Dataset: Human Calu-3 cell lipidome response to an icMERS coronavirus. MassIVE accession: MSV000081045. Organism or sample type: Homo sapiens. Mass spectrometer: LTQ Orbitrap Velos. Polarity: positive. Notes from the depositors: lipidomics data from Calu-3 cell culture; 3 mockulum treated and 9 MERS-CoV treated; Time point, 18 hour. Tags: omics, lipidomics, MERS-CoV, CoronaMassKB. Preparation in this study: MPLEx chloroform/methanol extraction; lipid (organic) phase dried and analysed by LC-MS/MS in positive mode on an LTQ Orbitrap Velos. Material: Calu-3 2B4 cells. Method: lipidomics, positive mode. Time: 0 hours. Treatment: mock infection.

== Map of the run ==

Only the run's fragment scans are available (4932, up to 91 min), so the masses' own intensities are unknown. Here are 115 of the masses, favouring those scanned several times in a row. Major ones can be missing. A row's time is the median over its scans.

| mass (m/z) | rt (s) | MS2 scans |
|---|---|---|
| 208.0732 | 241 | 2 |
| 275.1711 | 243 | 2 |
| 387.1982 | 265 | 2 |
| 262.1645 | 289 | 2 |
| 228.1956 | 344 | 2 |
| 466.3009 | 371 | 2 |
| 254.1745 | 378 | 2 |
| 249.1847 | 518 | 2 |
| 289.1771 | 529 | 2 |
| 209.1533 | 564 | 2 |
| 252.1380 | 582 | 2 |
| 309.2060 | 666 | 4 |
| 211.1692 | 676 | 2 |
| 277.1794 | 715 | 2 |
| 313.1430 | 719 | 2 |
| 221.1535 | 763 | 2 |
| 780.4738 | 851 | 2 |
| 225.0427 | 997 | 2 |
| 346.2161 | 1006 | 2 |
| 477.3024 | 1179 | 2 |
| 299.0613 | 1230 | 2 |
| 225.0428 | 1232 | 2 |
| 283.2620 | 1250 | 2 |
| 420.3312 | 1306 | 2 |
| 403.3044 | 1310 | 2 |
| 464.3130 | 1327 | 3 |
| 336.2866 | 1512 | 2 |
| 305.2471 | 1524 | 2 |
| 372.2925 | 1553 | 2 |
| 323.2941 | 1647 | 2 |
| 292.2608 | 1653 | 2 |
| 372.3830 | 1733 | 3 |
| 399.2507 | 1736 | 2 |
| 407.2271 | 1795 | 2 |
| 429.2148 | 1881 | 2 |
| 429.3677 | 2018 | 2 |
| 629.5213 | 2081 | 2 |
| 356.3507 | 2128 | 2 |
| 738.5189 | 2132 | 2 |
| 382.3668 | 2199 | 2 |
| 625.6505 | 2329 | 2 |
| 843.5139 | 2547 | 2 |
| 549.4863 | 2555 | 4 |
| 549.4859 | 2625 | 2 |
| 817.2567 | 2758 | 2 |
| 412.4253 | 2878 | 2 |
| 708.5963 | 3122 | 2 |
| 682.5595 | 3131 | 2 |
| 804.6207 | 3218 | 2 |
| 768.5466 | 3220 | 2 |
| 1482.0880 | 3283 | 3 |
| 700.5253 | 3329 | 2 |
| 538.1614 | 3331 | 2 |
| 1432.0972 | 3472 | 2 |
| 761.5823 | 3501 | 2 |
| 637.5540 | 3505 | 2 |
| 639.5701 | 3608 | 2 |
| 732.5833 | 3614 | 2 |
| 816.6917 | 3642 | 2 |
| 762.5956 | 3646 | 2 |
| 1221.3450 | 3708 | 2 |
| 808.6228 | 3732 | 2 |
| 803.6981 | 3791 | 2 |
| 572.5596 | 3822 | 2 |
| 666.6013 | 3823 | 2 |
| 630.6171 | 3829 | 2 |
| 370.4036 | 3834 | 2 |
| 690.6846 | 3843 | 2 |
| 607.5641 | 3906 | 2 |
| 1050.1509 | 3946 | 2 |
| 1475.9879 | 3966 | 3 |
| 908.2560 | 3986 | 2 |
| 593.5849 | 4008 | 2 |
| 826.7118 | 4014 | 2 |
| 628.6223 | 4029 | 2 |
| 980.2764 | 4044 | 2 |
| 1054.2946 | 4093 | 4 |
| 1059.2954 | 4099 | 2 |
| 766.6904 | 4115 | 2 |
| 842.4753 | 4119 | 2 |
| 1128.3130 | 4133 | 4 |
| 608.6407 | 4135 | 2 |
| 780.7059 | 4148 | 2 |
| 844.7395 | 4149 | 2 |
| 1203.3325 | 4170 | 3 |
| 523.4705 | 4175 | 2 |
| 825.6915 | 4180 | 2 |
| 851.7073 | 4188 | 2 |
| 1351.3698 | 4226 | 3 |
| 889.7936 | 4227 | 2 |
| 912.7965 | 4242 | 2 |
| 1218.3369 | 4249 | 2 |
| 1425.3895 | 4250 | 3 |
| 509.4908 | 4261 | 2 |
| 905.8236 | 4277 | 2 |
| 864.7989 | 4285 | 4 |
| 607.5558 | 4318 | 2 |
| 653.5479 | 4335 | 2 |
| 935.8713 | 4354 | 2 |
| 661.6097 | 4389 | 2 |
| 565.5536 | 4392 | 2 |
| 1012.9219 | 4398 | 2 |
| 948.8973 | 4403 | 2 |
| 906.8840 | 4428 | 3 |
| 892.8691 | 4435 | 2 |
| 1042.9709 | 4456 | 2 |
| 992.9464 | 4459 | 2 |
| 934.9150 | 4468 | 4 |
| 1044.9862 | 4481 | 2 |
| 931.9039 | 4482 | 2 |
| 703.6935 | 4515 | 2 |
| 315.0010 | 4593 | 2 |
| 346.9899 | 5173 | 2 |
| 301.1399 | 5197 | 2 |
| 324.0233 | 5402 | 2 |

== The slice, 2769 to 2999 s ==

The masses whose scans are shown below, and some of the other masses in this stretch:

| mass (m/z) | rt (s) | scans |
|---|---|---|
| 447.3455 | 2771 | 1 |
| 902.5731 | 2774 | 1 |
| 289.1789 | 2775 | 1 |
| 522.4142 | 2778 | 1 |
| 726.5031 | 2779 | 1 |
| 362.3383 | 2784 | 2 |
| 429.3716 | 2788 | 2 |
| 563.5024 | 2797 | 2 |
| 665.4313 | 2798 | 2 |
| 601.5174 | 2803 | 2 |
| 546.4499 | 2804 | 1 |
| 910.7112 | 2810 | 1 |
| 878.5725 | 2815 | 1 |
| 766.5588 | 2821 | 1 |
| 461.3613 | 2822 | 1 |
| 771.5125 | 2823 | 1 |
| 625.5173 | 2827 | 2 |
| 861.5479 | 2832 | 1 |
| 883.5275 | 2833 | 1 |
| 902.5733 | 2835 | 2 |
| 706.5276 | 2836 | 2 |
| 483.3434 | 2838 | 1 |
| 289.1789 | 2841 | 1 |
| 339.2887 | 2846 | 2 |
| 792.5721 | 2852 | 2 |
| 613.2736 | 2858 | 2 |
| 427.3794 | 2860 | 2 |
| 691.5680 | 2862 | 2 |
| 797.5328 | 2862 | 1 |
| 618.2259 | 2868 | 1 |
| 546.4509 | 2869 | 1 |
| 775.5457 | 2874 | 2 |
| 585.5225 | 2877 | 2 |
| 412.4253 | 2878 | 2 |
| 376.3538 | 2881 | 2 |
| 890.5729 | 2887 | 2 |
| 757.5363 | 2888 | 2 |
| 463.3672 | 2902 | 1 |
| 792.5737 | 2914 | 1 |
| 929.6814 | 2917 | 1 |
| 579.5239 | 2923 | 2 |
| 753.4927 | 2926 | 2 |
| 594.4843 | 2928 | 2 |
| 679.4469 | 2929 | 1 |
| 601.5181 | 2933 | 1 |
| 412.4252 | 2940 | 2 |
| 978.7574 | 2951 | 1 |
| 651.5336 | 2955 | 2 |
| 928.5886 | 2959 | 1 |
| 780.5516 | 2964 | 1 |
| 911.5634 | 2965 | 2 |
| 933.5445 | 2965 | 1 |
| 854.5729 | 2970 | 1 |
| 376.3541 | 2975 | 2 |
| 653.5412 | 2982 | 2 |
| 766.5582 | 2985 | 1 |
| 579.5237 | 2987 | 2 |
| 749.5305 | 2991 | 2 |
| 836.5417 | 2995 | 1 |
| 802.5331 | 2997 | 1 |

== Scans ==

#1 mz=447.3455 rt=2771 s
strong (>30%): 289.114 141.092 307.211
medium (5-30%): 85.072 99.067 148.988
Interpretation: Ion formula probably C28H47O4+. Much of the strong signal is not assigned to this ion.

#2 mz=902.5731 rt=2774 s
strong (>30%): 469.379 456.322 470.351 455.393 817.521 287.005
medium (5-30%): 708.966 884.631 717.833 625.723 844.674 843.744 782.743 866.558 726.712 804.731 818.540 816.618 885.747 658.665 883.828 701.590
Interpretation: A weak lead: PI 38:5, C47H81O13P, [M+NH4]+. This ion alone may not settle the call. (p = 0.50)

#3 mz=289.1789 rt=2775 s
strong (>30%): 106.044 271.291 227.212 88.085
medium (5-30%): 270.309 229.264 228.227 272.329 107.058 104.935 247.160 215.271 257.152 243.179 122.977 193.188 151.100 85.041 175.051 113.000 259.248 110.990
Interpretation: Ion formula probably C18H25O3+. This scan alone may not settle the call. Much of the strong signal is not assigned to this ion.

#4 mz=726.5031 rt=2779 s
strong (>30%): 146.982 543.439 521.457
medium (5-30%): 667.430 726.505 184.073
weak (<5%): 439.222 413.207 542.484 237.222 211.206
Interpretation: Ion C38H74NNaO8P+, likely [M+Na]+ of C38H74NO8P; structure open. (p = 0.87) Likely class: Glycerophospholipids.

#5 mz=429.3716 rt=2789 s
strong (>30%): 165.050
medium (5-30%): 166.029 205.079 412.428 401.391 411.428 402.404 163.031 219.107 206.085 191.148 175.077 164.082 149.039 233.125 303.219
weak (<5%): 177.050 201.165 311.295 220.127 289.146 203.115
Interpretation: Ion formula C29H49O2+; adduct and structure open. This scan alone may not settle the call. Much of the strong signal is not assigned to this ion.

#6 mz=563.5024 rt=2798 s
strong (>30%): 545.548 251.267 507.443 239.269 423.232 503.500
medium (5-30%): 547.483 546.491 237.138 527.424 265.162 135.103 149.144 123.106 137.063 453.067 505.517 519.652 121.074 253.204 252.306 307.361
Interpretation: Ion formula C36H67O4+; adduct and structure open. This scan alone may not settle the call. Much of the strong signal is not assigned to this ion.

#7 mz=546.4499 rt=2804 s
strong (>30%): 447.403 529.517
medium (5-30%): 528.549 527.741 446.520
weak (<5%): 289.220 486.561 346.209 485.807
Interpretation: Ion formula probably C34H60NO4+. This scan alone may not settle the call.

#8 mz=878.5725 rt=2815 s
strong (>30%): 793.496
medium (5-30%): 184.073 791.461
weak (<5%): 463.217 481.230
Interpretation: Ion formula probably C45H85NO13P+. This ion alone may not settle the call.

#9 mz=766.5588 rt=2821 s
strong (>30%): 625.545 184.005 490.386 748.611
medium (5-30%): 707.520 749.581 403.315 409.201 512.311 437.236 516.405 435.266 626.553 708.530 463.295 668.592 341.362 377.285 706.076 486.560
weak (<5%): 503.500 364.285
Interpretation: Ion formula probably C40H81NO10P+. This scan alone may not settle the call.

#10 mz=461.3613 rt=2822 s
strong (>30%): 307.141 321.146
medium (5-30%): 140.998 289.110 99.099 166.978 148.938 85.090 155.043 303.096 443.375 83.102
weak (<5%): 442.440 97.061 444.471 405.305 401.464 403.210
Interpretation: Ion formula C29H49O4+; adduct and structure open. This scan alone may not settle the call. Much of the strong signal is not assigned to this ion.

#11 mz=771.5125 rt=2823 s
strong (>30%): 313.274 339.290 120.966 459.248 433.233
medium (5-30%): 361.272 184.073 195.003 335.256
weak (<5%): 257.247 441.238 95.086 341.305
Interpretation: Ion formula probably C40H77NaO10P+.

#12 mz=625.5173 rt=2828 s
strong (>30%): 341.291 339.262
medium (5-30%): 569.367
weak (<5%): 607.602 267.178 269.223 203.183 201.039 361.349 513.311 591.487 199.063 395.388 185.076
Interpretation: Ion formula C41H69O4+; adduct and structure open. This scan alone may not settle the call. Much of the strong signal is not assigned to this ion.

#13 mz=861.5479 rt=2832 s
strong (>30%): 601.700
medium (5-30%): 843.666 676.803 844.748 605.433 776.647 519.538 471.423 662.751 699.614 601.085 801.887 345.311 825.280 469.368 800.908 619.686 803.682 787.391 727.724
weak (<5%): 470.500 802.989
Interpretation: Ion formula probably C45H82O13P+. This ion alone may not settle the call. Much of the strong signal is not assigned to this ion.

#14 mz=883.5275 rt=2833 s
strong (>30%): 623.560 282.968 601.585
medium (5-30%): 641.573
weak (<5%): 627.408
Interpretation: Ion C45H81NaO13P+, likely [M+Na]+ of C45H81O13P; structure open. (p = 0.89) Likely class: Glycerophospholipids. This scan alone may not settle the call.

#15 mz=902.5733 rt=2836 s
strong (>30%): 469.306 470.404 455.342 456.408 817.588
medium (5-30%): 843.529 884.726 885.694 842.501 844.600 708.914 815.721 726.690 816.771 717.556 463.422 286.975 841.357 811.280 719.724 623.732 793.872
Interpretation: Ion formula probably C47H85NO13P+. This ion alone may not settle the call. (p = 0.67)

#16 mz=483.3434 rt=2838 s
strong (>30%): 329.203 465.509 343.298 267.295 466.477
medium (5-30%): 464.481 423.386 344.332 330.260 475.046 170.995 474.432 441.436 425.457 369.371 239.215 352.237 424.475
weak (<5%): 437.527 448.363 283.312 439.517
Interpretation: Ion formula probably C29H48NaO4+. This scan alone may not settle the call.

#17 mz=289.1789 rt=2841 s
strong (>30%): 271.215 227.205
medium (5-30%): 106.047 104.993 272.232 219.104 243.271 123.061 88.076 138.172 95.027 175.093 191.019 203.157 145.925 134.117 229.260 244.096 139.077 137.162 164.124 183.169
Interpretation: Ion formula probably C18H25O3+. This scan alone may not settle the call. Much of the strong signal is not assigned to this ion.

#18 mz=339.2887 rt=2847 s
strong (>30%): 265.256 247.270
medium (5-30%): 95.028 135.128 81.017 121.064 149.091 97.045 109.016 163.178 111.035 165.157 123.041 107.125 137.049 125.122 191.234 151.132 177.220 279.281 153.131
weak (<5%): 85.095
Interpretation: Ion formula probably C21H39O3+. This scan alone may not settle the call. Much of the strong signal is not assigned to this ion.

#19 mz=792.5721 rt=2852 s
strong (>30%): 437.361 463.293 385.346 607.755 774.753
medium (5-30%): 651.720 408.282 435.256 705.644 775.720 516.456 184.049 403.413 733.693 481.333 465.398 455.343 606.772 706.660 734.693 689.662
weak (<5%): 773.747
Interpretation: Ion formula probably C42H83NO10P+. This scan alone may not settle the call.

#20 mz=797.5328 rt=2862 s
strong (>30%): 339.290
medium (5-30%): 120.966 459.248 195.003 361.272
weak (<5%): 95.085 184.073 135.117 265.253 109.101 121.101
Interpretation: Ion formula probably C42H79NaO10P+.

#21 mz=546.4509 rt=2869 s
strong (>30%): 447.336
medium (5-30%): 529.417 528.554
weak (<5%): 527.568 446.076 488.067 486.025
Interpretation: Ion formula probably C34H60NO4+. This scan alone may not settle the call. (p = 0.74)

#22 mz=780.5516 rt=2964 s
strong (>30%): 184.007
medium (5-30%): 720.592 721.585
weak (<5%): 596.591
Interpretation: Ion formula C44H79NO8P+; adduct and structure open. (p = 0.92) Likely class: Glycerophospholipids.

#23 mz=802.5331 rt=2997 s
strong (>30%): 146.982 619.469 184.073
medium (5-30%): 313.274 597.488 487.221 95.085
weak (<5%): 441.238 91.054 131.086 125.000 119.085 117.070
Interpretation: Ion formula C44H78NNaO8P+; adduct and structure open. (p = 0.92) Likely class: Glycerophospholipids.

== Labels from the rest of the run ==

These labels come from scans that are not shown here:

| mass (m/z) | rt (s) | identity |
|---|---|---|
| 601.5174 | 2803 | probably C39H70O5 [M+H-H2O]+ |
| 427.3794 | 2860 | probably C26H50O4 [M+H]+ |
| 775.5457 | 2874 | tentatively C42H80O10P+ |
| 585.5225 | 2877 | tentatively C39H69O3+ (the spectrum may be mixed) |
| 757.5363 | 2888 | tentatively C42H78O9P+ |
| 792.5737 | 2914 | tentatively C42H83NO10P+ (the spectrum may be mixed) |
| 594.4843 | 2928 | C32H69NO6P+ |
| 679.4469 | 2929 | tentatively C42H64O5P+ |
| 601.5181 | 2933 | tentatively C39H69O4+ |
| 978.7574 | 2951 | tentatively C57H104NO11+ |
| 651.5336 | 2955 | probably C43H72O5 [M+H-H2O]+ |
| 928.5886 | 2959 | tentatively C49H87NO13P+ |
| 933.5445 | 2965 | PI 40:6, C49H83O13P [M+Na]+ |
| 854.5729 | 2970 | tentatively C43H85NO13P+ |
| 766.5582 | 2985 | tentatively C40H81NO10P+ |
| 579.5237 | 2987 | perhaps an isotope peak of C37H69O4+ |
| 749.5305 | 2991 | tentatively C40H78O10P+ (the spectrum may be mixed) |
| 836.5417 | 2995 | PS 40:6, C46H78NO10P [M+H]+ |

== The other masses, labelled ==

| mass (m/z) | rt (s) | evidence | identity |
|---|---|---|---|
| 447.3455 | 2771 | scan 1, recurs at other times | tentatively C28H47O4+ (the spectrum may be mixed) (perhaps background, or a peak's tail) |
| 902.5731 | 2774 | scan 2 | tentatively PI 38:5, C47H81O13P [M+NH4]+ |
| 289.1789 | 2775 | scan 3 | tentatively C18H25O3+ (the spectrum may be mixed) |
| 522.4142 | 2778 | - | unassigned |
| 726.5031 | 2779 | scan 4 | probably C38H74NO8P [M+Na]+ |
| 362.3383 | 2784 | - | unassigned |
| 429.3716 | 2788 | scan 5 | probably C29H49O2+ (the spectrum may be mixed) |
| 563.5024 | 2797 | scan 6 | probably C36H67O4+ (the spectrum may be mixed) |
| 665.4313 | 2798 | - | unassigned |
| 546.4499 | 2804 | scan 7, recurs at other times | tentatively C34H60NO4+ (perhaps background, or a peak's tail) |
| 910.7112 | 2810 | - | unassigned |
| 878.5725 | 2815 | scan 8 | tentatively C45H85NO13P+ |
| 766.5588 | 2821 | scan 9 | tentatively C40H81NO10P+ |
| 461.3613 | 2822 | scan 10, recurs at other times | probably C29H49O4+ (the spectrum may be mixed) (perhaps background, or a peak's tail) |
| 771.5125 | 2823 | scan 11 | tentatively C40H77NaO10P+ |
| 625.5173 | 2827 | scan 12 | probably C41H69O4+ (the spectrum may be mixed) |
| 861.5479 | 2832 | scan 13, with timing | probably [M+H]+ of the molecule that gives 883.5275 (C45H81O13P) |
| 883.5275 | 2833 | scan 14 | probably C45H81O13P [M+Na]+ |
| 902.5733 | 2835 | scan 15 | tentatively C47H85NO13P+ |
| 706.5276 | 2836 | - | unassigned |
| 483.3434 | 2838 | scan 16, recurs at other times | tentatively C29H48NaO4+ (perhaps background, or a peak's tail) |
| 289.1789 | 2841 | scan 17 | tentatively C18H25O3+ (the spectrum may be mixed) |
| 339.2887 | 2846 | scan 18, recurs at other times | tentatively C21H39O3+ (the spectrum may be mixed) (perhaps background, or a peak's tail) |
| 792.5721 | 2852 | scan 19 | tentatively C42H83NO10P+ |
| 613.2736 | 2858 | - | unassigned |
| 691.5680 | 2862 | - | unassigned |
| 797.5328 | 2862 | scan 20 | tentatively C42H79NaO10P+ |
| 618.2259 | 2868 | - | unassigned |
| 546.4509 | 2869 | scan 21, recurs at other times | tentatively C34H60NO4+ (perhaps background, or a peak's tail) |
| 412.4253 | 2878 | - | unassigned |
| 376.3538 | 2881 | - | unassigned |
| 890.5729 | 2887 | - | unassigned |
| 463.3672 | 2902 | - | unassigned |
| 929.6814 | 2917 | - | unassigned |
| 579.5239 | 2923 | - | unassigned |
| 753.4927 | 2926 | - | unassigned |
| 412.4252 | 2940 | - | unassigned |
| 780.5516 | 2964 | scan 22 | C44H79NO8P+ |
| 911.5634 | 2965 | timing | probably [M+H]+ of the molecule that gives 933.5445 (PI 40:6) |
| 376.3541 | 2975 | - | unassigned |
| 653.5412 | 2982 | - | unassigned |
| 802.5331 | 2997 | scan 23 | C44H78NNaO8P+ |

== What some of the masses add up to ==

- At 2833 s, 2 masses probably come from one molecule, C45H81O13P: 883.5275 [M+Na]+ and 861.5479 [M+H]+.
- At 2965 s, 2 masses probably come from one molecule, PI 40:6 (C49H83O13P): 933.5445 [M+Na]+ and 911.5634 [M+H]+.